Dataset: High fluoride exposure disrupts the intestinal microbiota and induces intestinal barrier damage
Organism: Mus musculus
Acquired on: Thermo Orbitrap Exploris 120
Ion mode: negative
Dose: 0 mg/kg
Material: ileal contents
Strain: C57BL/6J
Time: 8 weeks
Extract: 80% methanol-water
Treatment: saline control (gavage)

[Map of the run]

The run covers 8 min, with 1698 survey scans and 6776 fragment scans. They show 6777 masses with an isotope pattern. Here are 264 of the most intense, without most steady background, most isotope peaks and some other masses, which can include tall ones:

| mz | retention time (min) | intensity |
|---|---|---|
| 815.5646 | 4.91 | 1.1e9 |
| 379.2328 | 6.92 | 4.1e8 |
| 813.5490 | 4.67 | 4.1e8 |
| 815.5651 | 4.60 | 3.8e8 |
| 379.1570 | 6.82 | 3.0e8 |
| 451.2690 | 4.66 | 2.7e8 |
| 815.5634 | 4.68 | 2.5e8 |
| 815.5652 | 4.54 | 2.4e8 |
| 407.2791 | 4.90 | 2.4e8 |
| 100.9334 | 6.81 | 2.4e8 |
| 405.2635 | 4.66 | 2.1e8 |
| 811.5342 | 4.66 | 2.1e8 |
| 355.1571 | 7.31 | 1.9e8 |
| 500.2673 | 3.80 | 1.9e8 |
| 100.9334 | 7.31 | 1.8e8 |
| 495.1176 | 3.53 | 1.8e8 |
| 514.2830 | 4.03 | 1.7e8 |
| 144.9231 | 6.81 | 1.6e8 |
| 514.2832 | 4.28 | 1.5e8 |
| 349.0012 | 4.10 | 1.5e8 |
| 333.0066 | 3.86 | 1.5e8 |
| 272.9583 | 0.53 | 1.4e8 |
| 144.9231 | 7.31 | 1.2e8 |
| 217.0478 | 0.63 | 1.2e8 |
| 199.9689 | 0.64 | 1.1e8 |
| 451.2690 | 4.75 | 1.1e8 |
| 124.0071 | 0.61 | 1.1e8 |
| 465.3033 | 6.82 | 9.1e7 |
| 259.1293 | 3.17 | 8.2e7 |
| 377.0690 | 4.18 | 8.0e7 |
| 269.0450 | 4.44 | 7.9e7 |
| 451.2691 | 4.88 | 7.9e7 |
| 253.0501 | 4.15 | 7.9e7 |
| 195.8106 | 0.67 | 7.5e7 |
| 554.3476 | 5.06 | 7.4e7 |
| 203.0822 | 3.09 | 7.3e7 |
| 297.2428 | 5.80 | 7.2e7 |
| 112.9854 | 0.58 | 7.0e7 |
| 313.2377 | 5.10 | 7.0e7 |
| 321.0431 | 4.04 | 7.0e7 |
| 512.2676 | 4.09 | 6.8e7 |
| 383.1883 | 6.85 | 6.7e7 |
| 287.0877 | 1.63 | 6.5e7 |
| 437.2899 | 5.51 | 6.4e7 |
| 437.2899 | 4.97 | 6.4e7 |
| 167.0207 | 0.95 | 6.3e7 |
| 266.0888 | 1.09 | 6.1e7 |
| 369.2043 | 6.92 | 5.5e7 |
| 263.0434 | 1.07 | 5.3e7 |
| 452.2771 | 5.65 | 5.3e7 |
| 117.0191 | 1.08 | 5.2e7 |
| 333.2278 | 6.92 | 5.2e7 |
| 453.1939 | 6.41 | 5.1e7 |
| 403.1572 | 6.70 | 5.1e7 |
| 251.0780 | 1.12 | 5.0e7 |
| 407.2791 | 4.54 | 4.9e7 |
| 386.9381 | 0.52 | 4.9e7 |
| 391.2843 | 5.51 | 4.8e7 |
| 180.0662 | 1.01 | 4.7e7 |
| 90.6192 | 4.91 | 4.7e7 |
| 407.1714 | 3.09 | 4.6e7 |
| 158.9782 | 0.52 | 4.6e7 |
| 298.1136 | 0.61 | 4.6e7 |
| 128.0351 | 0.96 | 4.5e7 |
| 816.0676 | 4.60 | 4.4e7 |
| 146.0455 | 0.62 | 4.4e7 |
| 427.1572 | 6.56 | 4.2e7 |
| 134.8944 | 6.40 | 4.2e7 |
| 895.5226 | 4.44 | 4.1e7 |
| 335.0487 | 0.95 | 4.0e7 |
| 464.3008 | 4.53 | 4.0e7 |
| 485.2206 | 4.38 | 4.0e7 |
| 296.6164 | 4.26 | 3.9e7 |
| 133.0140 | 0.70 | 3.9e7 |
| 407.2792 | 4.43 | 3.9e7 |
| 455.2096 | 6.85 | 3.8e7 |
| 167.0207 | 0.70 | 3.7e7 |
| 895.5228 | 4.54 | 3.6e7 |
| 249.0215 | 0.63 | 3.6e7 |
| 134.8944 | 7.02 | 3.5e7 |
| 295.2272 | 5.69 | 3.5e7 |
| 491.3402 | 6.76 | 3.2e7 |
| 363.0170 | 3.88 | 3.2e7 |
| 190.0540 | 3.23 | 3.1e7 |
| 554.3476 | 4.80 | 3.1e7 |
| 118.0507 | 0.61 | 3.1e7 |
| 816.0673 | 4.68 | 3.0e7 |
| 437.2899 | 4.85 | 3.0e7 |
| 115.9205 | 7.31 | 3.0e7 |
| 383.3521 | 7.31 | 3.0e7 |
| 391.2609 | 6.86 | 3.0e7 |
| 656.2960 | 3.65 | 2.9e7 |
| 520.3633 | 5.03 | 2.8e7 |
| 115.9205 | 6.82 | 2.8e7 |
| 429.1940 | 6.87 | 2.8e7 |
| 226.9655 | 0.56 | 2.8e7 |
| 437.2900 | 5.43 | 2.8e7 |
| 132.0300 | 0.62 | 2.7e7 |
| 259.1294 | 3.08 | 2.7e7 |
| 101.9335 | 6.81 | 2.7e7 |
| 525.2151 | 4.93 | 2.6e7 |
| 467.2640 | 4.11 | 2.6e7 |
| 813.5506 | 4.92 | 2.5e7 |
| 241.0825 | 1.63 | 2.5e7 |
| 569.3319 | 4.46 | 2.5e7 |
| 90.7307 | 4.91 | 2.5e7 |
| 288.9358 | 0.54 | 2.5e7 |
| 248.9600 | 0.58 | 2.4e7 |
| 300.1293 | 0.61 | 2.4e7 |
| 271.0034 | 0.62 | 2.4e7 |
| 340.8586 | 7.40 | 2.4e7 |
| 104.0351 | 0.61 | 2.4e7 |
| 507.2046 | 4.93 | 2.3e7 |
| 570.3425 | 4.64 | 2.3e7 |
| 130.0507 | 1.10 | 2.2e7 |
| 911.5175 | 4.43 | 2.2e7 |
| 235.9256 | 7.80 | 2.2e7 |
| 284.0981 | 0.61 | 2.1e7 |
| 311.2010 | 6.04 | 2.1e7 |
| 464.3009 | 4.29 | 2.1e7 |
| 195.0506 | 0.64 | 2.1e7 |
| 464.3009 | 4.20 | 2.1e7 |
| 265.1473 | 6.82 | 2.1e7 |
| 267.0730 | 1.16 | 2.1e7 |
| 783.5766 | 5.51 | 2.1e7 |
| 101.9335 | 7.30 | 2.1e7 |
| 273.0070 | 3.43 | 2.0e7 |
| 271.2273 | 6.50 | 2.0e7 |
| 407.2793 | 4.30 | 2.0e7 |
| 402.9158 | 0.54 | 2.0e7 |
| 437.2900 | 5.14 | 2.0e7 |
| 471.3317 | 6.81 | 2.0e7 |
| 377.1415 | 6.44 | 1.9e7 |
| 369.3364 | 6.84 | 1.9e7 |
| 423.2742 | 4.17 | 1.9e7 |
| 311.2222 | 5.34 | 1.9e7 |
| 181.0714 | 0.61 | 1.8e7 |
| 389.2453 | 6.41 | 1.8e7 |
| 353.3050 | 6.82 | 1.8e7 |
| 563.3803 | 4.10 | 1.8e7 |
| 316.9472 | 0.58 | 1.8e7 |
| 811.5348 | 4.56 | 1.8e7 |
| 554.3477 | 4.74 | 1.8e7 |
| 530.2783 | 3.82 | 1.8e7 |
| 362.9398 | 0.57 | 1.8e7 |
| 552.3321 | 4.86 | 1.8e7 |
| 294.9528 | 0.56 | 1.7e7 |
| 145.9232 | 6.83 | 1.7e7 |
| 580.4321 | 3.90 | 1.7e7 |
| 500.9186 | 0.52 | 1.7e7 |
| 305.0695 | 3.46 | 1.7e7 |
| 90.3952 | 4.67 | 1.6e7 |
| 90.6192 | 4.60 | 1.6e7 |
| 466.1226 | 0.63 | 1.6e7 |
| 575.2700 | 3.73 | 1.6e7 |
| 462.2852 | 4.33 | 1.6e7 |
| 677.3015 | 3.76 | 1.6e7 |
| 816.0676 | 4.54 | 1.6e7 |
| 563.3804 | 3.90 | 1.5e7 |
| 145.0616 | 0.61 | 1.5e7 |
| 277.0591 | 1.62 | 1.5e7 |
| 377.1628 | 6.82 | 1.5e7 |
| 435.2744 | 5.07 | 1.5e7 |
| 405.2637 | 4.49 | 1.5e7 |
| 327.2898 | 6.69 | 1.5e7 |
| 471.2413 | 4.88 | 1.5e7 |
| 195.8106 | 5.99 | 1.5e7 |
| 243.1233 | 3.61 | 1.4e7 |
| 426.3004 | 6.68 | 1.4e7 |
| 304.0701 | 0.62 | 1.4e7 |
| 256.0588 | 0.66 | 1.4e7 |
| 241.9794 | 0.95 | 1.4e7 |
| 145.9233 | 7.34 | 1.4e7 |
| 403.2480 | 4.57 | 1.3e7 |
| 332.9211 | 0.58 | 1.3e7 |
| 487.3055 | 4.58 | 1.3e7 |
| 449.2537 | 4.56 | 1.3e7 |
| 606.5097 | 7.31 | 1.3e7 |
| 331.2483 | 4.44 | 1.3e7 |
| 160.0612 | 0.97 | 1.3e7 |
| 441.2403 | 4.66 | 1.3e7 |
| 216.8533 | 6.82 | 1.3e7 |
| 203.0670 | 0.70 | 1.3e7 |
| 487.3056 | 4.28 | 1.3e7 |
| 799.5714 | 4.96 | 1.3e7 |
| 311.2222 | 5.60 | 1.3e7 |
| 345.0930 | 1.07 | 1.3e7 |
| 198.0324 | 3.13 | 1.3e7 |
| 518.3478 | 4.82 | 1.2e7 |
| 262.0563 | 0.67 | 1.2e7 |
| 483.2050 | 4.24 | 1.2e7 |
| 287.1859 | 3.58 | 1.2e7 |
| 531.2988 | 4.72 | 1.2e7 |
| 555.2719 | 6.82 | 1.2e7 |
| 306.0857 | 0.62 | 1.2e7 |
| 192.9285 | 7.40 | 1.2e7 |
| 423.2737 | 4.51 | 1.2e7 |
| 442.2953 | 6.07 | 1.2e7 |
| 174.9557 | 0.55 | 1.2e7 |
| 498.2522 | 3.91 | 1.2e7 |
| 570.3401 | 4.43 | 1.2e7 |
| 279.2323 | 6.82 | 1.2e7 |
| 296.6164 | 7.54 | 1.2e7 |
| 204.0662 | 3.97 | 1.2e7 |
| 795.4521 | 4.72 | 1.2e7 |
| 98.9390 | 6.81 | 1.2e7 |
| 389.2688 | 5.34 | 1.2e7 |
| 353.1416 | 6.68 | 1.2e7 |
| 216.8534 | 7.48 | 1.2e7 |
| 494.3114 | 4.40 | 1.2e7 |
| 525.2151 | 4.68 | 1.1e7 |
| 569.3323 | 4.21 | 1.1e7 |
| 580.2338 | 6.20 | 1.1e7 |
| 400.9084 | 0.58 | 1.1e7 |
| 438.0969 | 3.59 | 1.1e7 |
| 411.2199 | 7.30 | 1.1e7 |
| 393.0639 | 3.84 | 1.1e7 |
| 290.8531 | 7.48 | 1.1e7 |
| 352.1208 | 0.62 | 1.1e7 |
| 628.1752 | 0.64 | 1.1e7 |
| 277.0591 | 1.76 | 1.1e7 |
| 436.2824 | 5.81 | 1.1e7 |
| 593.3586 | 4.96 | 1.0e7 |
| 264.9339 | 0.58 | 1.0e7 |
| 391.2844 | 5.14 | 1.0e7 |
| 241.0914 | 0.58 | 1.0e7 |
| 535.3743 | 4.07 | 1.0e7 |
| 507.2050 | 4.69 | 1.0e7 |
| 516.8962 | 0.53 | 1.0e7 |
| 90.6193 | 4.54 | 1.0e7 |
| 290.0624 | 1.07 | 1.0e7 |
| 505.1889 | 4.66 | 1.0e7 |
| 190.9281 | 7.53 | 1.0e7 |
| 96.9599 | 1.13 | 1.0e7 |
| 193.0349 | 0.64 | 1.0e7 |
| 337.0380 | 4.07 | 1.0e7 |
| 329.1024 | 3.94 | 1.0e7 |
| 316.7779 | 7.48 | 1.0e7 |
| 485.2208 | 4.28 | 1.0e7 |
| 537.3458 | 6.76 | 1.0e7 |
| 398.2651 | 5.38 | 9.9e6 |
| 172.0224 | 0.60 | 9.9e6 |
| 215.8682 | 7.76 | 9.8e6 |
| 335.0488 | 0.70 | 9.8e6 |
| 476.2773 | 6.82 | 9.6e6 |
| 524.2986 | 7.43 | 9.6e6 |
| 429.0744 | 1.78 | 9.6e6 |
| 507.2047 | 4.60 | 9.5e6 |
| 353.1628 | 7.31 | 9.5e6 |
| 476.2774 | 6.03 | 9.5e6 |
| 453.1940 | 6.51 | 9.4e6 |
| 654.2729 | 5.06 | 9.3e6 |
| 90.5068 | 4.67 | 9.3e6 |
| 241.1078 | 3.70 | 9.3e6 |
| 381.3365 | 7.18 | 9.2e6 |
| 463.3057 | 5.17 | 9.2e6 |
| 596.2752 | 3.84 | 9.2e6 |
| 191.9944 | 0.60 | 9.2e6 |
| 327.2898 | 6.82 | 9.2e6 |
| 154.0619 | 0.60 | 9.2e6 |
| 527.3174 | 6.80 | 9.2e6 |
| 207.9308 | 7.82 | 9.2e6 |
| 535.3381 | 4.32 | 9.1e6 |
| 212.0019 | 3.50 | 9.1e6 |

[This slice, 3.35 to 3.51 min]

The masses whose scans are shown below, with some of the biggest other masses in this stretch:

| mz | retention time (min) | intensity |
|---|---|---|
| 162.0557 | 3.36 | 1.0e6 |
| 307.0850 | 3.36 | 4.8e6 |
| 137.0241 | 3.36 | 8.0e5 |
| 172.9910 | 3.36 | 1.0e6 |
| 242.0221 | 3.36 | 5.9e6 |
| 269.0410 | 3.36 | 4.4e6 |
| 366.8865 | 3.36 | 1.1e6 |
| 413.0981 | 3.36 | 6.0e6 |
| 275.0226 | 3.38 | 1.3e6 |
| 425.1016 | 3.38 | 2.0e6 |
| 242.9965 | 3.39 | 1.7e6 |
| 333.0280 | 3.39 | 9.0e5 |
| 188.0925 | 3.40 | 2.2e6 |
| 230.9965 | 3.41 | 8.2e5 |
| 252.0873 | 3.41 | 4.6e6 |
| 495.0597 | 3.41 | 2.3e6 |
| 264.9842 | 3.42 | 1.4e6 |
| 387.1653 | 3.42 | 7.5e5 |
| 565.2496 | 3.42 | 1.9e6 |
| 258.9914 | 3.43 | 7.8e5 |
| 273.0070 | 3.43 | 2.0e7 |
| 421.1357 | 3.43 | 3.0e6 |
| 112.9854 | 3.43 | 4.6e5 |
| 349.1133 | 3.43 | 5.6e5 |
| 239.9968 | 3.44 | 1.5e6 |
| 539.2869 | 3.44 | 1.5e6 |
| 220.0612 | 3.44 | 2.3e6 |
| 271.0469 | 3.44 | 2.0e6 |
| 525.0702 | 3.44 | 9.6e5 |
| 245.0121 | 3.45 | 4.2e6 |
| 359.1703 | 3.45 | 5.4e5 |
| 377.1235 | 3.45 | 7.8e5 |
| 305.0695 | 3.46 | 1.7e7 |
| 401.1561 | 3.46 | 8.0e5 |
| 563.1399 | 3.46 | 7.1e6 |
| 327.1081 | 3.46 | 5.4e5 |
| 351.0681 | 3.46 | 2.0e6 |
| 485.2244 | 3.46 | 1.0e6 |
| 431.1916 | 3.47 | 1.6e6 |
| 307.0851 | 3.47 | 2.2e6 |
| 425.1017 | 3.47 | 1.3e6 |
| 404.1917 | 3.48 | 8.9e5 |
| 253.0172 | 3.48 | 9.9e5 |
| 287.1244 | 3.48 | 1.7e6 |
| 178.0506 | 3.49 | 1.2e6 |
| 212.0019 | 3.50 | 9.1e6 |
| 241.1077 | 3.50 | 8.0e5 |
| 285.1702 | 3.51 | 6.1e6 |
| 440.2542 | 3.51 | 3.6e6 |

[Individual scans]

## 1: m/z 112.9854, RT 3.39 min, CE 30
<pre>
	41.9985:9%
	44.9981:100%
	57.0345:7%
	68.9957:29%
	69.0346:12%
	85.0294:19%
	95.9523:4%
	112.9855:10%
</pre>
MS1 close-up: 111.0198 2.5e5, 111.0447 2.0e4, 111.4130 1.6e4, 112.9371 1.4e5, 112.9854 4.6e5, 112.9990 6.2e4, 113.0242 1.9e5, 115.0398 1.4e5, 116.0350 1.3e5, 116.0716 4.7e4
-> Likely formula C2HF3O2 ([M-H]-, ion C2F3O2-).

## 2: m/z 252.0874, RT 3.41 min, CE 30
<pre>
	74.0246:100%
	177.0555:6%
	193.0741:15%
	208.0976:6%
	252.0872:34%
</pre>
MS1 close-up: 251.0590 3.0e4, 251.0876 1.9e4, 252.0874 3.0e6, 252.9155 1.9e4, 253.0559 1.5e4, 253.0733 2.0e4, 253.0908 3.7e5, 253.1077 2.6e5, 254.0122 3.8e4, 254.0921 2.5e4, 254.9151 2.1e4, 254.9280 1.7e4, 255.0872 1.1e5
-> Likely formula C12H15NO5 ([M-H]-, ion C12H14NO5-). Confidence 1.00. Likely class: Carboxylic acids and derivatives.
Peak formulas, by exact mass:
  74.0246 = C2H4NO2-
  177.0555 = C10H9O3- (C2H5NO2 lost)
  193.0741 = C10H11NO3-•
  208.0976 = C11H14NO3- (CO2 lost)
  252.0872 = C12H14NO5- precursor
Structure candidates for C12H15NO5 [M-H]-, most likely first:
  0.07 2-[3-(3-hydroxy-4-methoxyphenyl)propanoylamino]acetic acid, COc1ccc(CCC(=O)NCC(=O)O)cc1O (in silico)
  0.04 2-[3-(4-hydroxy-3-methoxyphenyl)propanoylamino]acetic acid, COc1cc(CCC(=O)NCC(=O)O)ccc1O (in silico)
  0.89 other

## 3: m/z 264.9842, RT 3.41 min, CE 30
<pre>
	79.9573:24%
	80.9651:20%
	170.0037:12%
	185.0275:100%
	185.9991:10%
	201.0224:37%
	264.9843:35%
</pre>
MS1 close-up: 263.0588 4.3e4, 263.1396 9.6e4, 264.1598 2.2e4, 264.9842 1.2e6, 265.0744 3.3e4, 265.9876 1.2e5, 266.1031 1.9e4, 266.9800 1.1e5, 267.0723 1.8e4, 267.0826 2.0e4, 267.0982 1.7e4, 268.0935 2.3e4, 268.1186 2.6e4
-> Likely formula C8H10O6S2 ([M-H]-, ion C8H9O6S2-). Confidence 1.00. Likely class: Benzene and substituted derivatives.
Peak formulas, by exact mass:
  80.9651 = HO3S-
  170.0037 = C7H6O3S-•
  185.0275 = C8H9O3S- (SO3 lost)
  201.0224 = C8H9O4S- (O2S lost)
  264.9843 = C8H9O6S2- precursor
Structure candidates for C8H10O6S2 [M-H]-, most likely first:
  0.24 2-ethylbenzene-1,4-disulfonic acid, CCc1cc(S(=O)(=O)O)ccc1S(=O)(=O)O
  0.12 5-ethylbenzene-1,3-disulfonic acid, CCc1cc(S(=O)(=O)O)cc(S(=O)(=O)O)c1
  0.06 4-ethylbenzene-1,3-disulfonic acid, CCc1ccc(S(=O)(=O)O)cc1S(=O)(=O)O
  0.58 other

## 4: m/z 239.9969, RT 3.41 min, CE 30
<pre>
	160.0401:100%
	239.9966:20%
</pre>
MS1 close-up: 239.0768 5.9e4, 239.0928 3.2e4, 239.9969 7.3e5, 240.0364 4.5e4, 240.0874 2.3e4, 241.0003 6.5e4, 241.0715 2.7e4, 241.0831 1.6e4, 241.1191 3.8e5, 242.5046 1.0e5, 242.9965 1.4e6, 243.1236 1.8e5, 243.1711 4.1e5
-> Likely formula C9H7NO5S ([M-H]-, ion C9H6NO5S-). Confidence 1.00.
Peak formulas, by exact mass:
  160.0401 = C9H6NO2- (SO3 lost)
  239.9966 = C9H6NO5S- precursor
Structure candidates for C9H7NO5S [M-H]-, most likely first:
  0.15 (8-hydroxyquinolin-5-yl) hydrogen sulfate, O=S(=O)(O)Oc1ccc(O)c2ncccc12
  0.05 2,8-Quinolinediol 2-sulfate, O=S(=O)(O)Oc1ccc2cccc(O)c2n1
  0.80 other

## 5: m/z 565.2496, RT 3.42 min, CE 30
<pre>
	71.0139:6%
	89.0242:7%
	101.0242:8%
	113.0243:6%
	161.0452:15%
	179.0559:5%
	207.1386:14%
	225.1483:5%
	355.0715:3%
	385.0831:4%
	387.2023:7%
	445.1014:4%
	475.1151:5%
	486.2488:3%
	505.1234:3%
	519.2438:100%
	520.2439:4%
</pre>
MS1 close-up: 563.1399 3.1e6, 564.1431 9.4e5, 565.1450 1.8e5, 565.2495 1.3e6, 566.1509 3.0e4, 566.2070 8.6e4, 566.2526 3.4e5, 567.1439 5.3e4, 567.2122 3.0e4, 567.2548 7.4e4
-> Level 3: related to the [M+HCOO]- ion of icariside B5, CC1=CC(=O)CC(C)(C)C1(O)CCC(C)OC1OC(CO)C(O)C(O)C1O, with +C5H8O4 (+132.0423 Da). (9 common, 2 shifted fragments) Ion C25H41O14-, neutral C24H40O12. The link is tentative.
Peak formulas, by exact mass:
  71.0139 = C3H3O2-
  89.0242 = C3H5O3-
  101.0242 = C4H5O3-
  113.0243 = C5H5O3-
  161.0452 = C6H9O5-
  179.0559 = C6H11O6-
  225.1483 = C13H21O3-
  387.2023 = C19H31O8-
  519.2438 = C24H39O12- (CH2O2 lost)

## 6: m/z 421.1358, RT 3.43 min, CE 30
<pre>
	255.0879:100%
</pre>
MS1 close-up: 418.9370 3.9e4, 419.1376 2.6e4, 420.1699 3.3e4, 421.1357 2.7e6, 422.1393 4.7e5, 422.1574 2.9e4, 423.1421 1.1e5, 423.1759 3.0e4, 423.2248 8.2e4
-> Ion formula C18H21N4O8-; adduct and structure open. Confidence 1.00. Likely class: Pteridines and derivatives.
Peak formulas, by exact mass:
  255.0879 = C13H11N4O2-

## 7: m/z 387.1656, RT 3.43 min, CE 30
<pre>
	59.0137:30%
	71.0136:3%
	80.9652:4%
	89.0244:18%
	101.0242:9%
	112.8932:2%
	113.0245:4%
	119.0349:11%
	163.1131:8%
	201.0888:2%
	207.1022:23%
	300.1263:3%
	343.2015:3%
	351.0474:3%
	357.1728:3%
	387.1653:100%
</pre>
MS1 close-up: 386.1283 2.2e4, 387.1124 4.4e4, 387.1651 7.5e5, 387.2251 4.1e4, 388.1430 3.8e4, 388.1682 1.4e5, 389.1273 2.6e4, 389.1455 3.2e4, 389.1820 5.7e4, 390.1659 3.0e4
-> Likely formula C18H28O9 ([M-H]-, ion C18H27O9-). Confidence 0.96. Likely class: Fatty Acyls.
Peak formulas, by exact mass:
  59.0137 = C2H3O2-
  71.0136 = C3H3O2-
  89.0244 = C3H5O3-
  101.0242 = C4H5O3-
  113.0245 = C5H5O3-
  119.0349 = C4H7O4-
  163.1131 = C11H15O-
  207.1022 = C12H15O3-
  387.1653 = C18H27O9- precursor

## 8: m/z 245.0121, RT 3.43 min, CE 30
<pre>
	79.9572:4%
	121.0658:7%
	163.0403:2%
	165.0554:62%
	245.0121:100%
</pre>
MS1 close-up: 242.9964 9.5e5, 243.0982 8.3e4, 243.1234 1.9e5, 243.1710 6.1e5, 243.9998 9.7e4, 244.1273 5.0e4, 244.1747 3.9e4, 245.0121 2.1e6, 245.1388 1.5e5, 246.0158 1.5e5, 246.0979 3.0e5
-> Likely formula C9H10O6S ([M-H]-, ion C9H9O6S-). Confidence 0.99.
Peak formulas, by exact mass:
  121.0658 = C8H9O-
  165.0554 = C9H9O3- (SO3 lost)
  245.0121 = C9H9O6S- precursor
Structure candidates for C9H10O6S [M-H]-, most likely first:
  0.13 2-[4-(sulfooxy)phenyl]propanoic acid, CC(C(=O)O)c1ccc(OS(=O)(=O)O)cc1
  0.12 3-[4-(sulfooxy)phenyl]propanoic acid, O=C(O)CCc1ccc(OS(=O)(=O)O)cc1
  0.11 3-(3-Hydroxyphenyl)propionic acid sulfate, O=C(O)CCc1cccc(OS(=O)(=O)O)c1
  0.64 other

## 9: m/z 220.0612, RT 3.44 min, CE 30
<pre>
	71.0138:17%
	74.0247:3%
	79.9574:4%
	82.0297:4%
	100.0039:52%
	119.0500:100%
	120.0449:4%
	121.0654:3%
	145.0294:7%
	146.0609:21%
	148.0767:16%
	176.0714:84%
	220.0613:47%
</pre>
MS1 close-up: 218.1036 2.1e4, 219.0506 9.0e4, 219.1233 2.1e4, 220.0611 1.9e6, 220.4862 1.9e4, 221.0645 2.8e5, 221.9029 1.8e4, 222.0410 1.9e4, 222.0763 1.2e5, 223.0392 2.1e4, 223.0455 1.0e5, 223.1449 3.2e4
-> Ion formula C11H10NO4-; adduct and structure open. Confidence 1.00. Likely class: Carboxylic acids and derivatives.
Peak formulas, by exact mass:
  71.0138 = C3H3O2-
  100.0039 = C3H2NO3-
  119.0500 = C8H7O-
  120.0449 = C7H6NO-
  145.0294 = C9H5O2- (C2H5NO2 lost)
  146.0609 = C9H8NO- (C2H2O3 lost)
  148.0767 = C9H10NO- (C2O3 lost)
  176.0714 = C10H10NO2- (CO2 lost)
  220.0613 = C11H10NO4- precursor

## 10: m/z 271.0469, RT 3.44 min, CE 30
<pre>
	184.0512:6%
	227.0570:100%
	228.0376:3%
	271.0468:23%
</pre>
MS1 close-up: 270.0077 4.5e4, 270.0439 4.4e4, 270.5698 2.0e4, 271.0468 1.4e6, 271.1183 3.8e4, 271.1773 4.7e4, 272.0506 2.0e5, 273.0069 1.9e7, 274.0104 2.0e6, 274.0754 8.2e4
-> Likely formula C12H8N4O4 ([M-H]-, ion C12H7N4O4-). Confidence 0.99.
Peak formulas, by exact mass:
  184.0512 = C10H6N3O- (C2HNO3 lost)
  227.0570 = C11H7N4O2- (CO2 lost)
  271.0468 = C12H7N4O4- precursor

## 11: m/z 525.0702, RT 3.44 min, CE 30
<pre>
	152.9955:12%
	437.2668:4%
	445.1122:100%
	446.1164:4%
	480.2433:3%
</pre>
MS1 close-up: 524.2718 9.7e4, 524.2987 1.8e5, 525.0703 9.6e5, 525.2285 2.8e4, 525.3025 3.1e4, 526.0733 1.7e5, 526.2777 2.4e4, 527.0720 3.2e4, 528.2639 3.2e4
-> Ranked ion formulas (unconfirmed): C22H23O11P2-, score 0.25; C14H27N2O13P2S-, score 0.17.

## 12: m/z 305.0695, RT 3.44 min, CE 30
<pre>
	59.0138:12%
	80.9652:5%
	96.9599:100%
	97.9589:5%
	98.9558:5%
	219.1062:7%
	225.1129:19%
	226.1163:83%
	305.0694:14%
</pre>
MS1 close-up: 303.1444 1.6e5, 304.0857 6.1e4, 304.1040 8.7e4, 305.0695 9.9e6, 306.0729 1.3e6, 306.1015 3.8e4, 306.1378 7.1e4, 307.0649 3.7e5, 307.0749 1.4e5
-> Likely formula C12H18O7S ([M-H]-, ion C12H17O7S-). Confidence 0.99.
Peak formulas, by exact mass:
  59.0138 = C2H3O2-
  80.9652 = HO3S-
  96.9599 = HO4S-
  225.1129 = C12H17O4- (SO3 lost)
  305.0694 = C12H17O7S- precursor

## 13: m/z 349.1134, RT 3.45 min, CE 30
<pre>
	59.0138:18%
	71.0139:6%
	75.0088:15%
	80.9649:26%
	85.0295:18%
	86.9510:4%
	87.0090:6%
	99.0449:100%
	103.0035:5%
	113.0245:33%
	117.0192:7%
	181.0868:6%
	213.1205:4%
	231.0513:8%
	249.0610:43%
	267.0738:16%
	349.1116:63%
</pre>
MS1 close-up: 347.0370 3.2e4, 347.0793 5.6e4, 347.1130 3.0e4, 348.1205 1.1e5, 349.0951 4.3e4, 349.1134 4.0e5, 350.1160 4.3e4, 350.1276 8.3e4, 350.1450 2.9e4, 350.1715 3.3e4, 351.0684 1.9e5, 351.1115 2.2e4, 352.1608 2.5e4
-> Ion formula C14H21O10-; adduct and structure open. Confidence 1.00.
Peak formulas, by exact mass:
  59.0138 = C2H3O2-
  71.0139 = C3H3O2-
  75.0088 = C2H3O3-
  85.0295 = C4H5O2-
  87.0090 = C3H3O3-
  99.0449 = C5H7O2-
  103.0035 = C3H3O4-
  113.0245 = C5H5O3-
  117.0192 = C4H5O4-
  181.0868 = C10H13O3-
  231.0513 = C9H11O7-
  249.0610 = C9H13O8-
  349.1116 = C14H21O10- precursor

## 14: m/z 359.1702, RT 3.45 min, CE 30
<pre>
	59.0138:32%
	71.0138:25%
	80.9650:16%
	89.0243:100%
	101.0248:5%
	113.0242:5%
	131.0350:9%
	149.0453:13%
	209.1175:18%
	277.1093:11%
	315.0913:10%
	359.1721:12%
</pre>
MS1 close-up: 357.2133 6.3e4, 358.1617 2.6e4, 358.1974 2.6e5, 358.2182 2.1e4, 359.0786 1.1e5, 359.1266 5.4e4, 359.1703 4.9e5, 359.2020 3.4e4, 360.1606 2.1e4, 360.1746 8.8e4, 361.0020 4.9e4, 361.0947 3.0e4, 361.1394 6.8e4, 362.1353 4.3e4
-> Likely formula C17H28O8 ([M-H]-, ion C17H27O8-). Confidence 0.76.
Peak formulas, by exact mass:
  59.0138 = C2H3O2-
  71.0138 = C3H3O2-
  89.0243 = C3H5O3-
  101.0248 = C4H5O3-
  113.0242 = C5H5O3-
  131.0350 = C5H7O4-
  149.0453 = C5H9O5-
  209.1175 = C12H17O3-
  359.1721 = C17H27O8- precursor

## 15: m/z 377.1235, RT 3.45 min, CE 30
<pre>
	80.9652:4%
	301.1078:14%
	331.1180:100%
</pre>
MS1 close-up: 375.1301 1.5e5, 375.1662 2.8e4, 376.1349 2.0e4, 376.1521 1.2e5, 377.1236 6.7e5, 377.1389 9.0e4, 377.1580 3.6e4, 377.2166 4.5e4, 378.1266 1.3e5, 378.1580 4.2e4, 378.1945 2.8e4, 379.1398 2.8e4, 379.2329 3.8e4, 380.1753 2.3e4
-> Ion formula C19H21O8-; adduct and structure open. Confidence 1.00.
Peak formulas, by exact mass:
  301.1078 = C17H17O5- (C2H4O3 lost)
  331.1180 = C18H19O6- (CH2O2 lost)

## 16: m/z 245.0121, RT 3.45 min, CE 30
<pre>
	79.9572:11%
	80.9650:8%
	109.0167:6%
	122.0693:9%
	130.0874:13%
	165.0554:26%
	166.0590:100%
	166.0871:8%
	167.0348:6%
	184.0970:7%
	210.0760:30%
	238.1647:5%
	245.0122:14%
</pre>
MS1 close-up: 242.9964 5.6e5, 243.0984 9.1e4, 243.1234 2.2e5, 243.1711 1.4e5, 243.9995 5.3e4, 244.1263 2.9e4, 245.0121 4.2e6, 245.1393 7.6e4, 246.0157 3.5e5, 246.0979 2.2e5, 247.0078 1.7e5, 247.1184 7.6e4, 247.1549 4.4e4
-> Ion formula C9H9O6S-; adduct and structure open. This scan alone may not settle the call. Much of the strong signal is not assigned to this ion.

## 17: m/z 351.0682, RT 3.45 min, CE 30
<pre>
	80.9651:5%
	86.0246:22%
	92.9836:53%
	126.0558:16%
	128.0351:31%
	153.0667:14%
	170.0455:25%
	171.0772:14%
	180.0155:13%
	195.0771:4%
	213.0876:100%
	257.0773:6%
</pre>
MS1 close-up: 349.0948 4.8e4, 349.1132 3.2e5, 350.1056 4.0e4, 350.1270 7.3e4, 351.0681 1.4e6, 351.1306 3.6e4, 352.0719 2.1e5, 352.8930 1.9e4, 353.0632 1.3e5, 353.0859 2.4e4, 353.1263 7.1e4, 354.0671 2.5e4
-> Likely formula C12H20N2O6S2 ([M-H]-, ion C12H19N2O6S2-). Confidence 0.99. Likely class: Carboxylic acids and derivatives.
Peak formulas, by exact mass:
  80.9651 = HO3S-
  86.0246 = C3H4NO2-
  126.0558 = C6H8NO2-
  128.0351 = C5H6NO3-
  153.0667 = C7H9N2O2-
  170.0455 = C7H8NO4-
  171.0772 = C7H11N2O3-
  180.0155 = C5H10NO2S2-
  213.0876 = C9H13N2O4-
  257.0773 = C10H13N2O6- (C2H6S2 lost)

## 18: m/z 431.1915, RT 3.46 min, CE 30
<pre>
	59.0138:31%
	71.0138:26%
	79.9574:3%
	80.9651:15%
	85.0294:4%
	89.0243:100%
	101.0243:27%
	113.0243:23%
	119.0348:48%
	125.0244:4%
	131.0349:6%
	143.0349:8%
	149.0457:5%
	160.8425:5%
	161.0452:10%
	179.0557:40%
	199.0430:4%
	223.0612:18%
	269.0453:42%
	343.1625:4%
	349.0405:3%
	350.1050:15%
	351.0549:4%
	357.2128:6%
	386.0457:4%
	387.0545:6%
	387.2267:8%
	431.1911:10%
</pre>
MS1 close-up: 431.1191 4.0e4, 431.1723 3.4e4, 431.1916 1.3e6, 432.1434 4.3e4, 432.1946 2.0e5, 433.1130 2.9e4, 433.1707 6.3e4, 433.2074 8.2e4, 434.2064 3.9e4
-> Ion formula C20H31O10-; adduct and structure open. Confidence 0.95.
Peak formulas, by exact mass:
  59.0138 = C2H3O2-
  71.0138 = C3H3O2-
  89.0243 = C3H5O3-
  101.0243 = C4H5O3-
  113.0243 = C5H5O3-
  119.0348 = C4H7O4-
  131.0349 = C5H7O4-
  143.0349 = C6H7O4-
  149.0457 = C5H9O5-
  161.0452 = C6H9O5-
  179.0557 = C6H11O6-
  223.0612 = C11H11O5-
  431.1911 = C20H31O10- precursor
Structure candidates for C19H30O8 [M+HCOO]-, most likely first:
  0.06 CC(=O)C=CC12OC1(C)CC(OC1OC(CO)C(O)C(O)C1O)CC2(C)C
  0.06 Citroside A, CC(=O)C=C=C1C(C)(C)CC(O)CC1(C)OC1OC(CO)C(O)C(O)C1O
  0.88 other

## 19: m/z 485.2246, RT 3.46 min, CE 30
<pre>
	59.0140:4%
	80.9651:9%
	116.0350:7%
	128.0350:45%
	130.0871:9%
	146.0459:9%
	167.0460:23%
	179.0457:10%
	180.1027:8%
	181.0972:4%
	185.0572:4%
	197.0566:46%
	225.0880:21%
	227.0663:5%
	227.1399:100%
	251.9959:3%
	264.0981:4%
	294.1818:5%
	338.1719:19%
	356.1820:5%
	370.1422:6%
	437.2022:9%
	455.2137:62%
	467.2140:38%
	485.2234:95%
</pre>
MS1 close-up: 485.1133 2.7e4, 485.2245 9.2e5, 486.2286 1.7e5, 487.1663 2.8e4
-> Likely formula C21H34N4O9 ([M-H]-, ion C21H33N4O9-). Confidence 0.99.
Peak formulas, by exact mass:
  116.0350 = C4H6NO3-
  128.0350 = C5H6NO3-
  130.0871 = C6H12NO2-
  146.0459 = C5H8NO4-
  167.0460 = C7H7N2O3-
  179.0457 = C8H7N2O3-
  180.1027 = C10H14NO2-
  185.0572 = C7H9N2O4-
  197.0566 = C8H9N2O4-
  225.0880 = C10H13N2O4-
  227.0663 = C9H11N2O5-
  227.1399 = C11H19N2O3-
  264.0981 = C12H14N3O4-
  294.1818 = C15H24N3O3-
  338.1719 = C16H24N3O5-
  356.1820 = C16H26N3O6-
  437.2022 = C20H29N4O7- (CH4O2 lost)
  455.2137 = C20H31N4O8- (CH2O lost)
  467.2140 = C21H31N4O8- (H2O lost)
  485.2234 = C21H33N4O9- precursor

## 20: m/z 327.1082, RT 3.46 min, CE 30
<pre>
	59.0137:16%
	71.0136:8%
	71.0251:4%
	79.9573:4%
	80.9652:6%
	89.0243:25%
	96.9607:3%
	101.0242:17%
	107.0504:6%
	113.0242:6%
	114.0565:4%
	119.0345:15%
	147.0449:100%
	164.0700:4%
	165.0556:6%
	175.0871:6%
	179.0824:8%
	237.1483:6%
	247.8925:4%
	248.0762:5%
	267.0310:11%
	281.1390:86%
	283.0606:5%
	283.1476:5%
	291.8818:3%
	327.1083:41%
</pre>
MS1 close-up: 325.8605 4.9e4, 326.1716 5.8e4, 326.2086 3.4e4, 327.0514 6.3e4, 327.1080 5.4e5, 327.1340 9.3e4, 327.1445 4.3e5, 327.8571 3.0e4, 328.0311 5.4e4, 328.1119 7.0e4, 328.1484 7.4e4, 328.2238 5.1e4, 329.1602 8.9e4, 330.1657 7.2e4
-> Ion formula C15H19O8-; adduct and structure open. Confidence 1.00.
Peak formulas, by exact mass:
  59.0137 = C2H3O2-
  71.0136 = C3H3O2-
  89.0243 = C3H5O3-
  101.0242 = C4H5O3-
  107.0504 = C7H7O-
  113.0242 = C5H5O3-
  119.0345 = C4H7O4-
  147.0449 = C9H7O2-
  165.0556 = C9H9O3-
  327.1083 = C15H19O8- precursor

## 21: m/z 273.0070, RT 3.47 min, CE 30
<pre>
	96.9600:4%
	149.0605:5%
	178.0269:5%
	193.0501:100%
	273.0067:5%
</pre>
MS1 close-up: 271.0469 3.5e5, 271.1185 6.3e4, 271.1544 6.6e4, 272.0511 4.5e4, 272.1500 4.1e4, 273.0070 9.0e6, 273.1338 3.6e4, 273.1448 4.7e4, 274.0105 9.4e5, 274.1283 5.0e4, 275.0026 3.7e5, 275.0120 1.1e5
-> Likely formula C10H10O7S ([M-H]-, ion C10H9O7S-). Confidence 1.00. Likely class: Cinnamic acids and derivatives.
Peak formulas, by exact mass:
  149.0605 = C9H9O2-
  193.0501 = C10H9O4- (SO3 lost)
  273.0067 = C10H9O7S- precursor
Structure candidates for C10H10O7S [M-H]-, most likely first:
  0.48 ferulic acid 4-sulfate, COc1cc(C=CC(=O)O)ccc1OS(=O)(=O)O
  0.09 Isoferulic acid 3-sulfate, COc1ccc(C=CC(=O)O)cc1OS(=O)(=O)O
  0.43 other

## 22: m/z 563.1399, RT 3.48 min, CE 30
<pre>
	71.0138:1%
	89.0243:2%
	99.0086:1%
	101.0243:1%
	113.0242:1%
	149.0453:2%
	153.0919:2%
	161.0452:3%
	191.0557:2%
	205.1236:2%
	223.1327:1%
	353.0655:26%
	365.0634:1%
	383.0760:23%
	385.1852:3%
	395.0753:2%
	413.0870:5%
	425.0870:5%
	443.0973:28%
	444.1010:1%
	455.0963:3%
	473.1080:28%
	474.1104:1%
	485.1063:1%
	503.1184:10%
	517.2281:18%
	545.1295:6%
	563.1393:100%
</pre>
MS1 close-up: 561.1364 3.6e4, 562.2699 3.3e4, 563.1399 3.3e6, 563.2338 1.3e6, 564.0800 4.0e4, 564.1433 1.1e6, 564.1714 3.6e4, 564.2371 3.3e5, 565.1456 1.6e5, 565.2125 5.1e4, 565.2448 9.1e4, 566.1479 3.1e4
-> Formula C26H28O14, ion [M-H]-. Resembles Isoschaftoside (O=c1cc(-c2ccc(O)cc2)oc2c(C3OC(CO)C(O)C(O)C3O)c(O)c(C3OCC(O)C(O)C3O)c(O)c12) but not peak for peak; possibly an isomer. The isomer Schaftoside (O=c1cc(-c2ccc(O)cc2)oc2c(C3OCC(O)C(O)C3O)c(O)c(C3OC(CO)C(O)C(O)C3O)c(O)c12) fits about as well. Class: Flavonoids.
Peak formulas, by exact mass:
  353.0655 = C19H13O7-
  383.0760 = C20H15O8-
  413.0870 = C21H17O9-
  425.0870 = C22H17O9-
  443.0973 = C22H19O10-
  455.0963 = C23H19O10-
  473.1080 = C23H21O11- (C3H6O3 lost)
  503.1184 = C24H23O12- (C2H4O2 lost)
  545.1295 = C26H25O13- (H2O lost)
  563.1393 = C26H27O14- precursor

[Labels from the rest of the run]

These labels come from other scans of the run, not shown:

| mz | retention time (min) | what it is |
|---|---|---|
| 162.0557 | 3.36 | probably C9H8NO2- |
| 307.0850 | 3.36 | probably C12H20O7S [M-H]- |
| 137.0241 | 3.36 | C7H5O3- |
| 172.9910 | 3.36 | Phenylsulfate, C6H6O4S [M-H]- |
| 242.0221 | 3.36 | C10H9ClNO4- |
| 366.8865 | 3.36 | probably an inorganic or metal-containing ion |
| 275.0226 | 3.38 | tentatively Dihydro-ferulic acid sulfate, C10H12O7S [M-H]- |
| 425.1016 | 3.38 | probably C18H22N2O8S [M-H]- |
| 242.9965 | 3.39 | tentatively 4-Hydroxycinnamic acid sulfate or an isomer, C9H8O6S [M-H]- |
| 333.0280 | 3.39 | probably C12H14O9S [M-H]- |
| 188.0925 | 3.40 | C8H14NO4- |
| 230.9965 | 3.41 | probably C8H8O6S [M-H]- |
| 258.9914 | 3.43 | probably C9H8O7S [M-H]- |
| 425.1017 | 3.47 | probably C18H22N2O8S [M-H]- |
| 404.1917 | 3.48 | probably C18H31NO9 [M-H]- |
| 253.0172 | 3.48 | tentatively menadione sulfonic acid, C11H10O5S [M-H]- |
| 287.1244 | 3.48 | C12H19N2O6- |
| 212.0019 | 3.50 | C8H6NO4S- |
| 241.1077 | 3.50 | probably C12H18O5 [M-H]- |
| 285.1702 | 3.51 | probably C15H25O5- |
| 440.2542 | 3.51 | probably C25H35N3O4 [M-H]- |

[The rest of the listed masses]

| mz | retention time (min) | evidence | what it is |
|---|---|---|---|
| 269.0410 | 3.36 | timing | probably [M+NO3]- of the molecule that gives 242.0221 (C10H9NO4) |
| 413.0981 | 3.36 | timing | probably [2M-H]- of the molecule that gives 242.0221 (C10H9NO4) |
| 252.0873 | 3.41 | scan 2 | probably C12H15NO5 [M-H]- |
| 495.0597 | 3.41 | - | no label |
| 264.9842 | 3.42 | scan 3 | probably C8H10O6S2 [M-H]- |
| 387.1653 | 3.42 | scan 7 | probably C18H28O9 [M-H]- |
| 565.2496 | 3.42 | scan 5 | probably C24H40O12 [M+HCOO]- |
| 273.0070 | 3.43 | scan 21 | probably C10H10O7S [M-H]- |
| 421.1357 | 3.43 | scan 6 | C18H21N4O8- |
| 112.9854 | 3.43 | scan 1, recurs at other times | probably C2HF3O2 [M-H]- (perhaps background, or a peak's tail) |
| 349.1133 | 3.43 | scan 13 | C14H21O10- |
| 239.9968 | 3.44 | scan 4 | probably C9H7NO5S [M-H]- |
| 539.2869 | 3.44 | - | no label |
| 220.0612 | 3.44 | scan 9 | C11H10NO4- |
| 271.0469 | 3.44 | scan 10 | probably C12H8N4O4 [M-H]- |
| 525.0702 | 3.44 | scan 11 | no label |
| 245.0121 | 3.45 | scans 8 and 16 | probably C9H10O6S [M-H]- |
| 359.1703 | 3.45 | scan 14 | probably C17H28O8 [M-H]- |
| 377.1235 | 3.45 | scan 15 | C19H21O8- |
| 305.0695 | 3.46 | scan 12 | probably C12H18O7S [M-H]- |
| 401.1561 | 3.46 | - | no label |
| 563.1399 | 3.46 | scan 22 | tentatively Isoschaftoside or an isomer, C26H28O14 [M-H]- |
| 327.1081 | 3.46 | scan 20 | C15H19O8- |
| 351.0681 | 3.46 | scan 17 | probably C12H20N2O6S2 [M-H]- |
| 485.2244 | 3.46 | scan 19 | probably C21H34N4O9 [M-H]- |
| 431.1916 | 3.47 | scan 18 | C20H31O10- |
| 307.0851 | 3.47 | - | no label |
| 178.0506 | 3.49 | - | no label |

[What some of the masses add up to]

- At 3.36 min, 3 masses probably come from one molecule, C10H9NO4: 242.0221 [M+Cl]-, 269.0410 [M+NO3]- and 413.0981 [2M-H]-.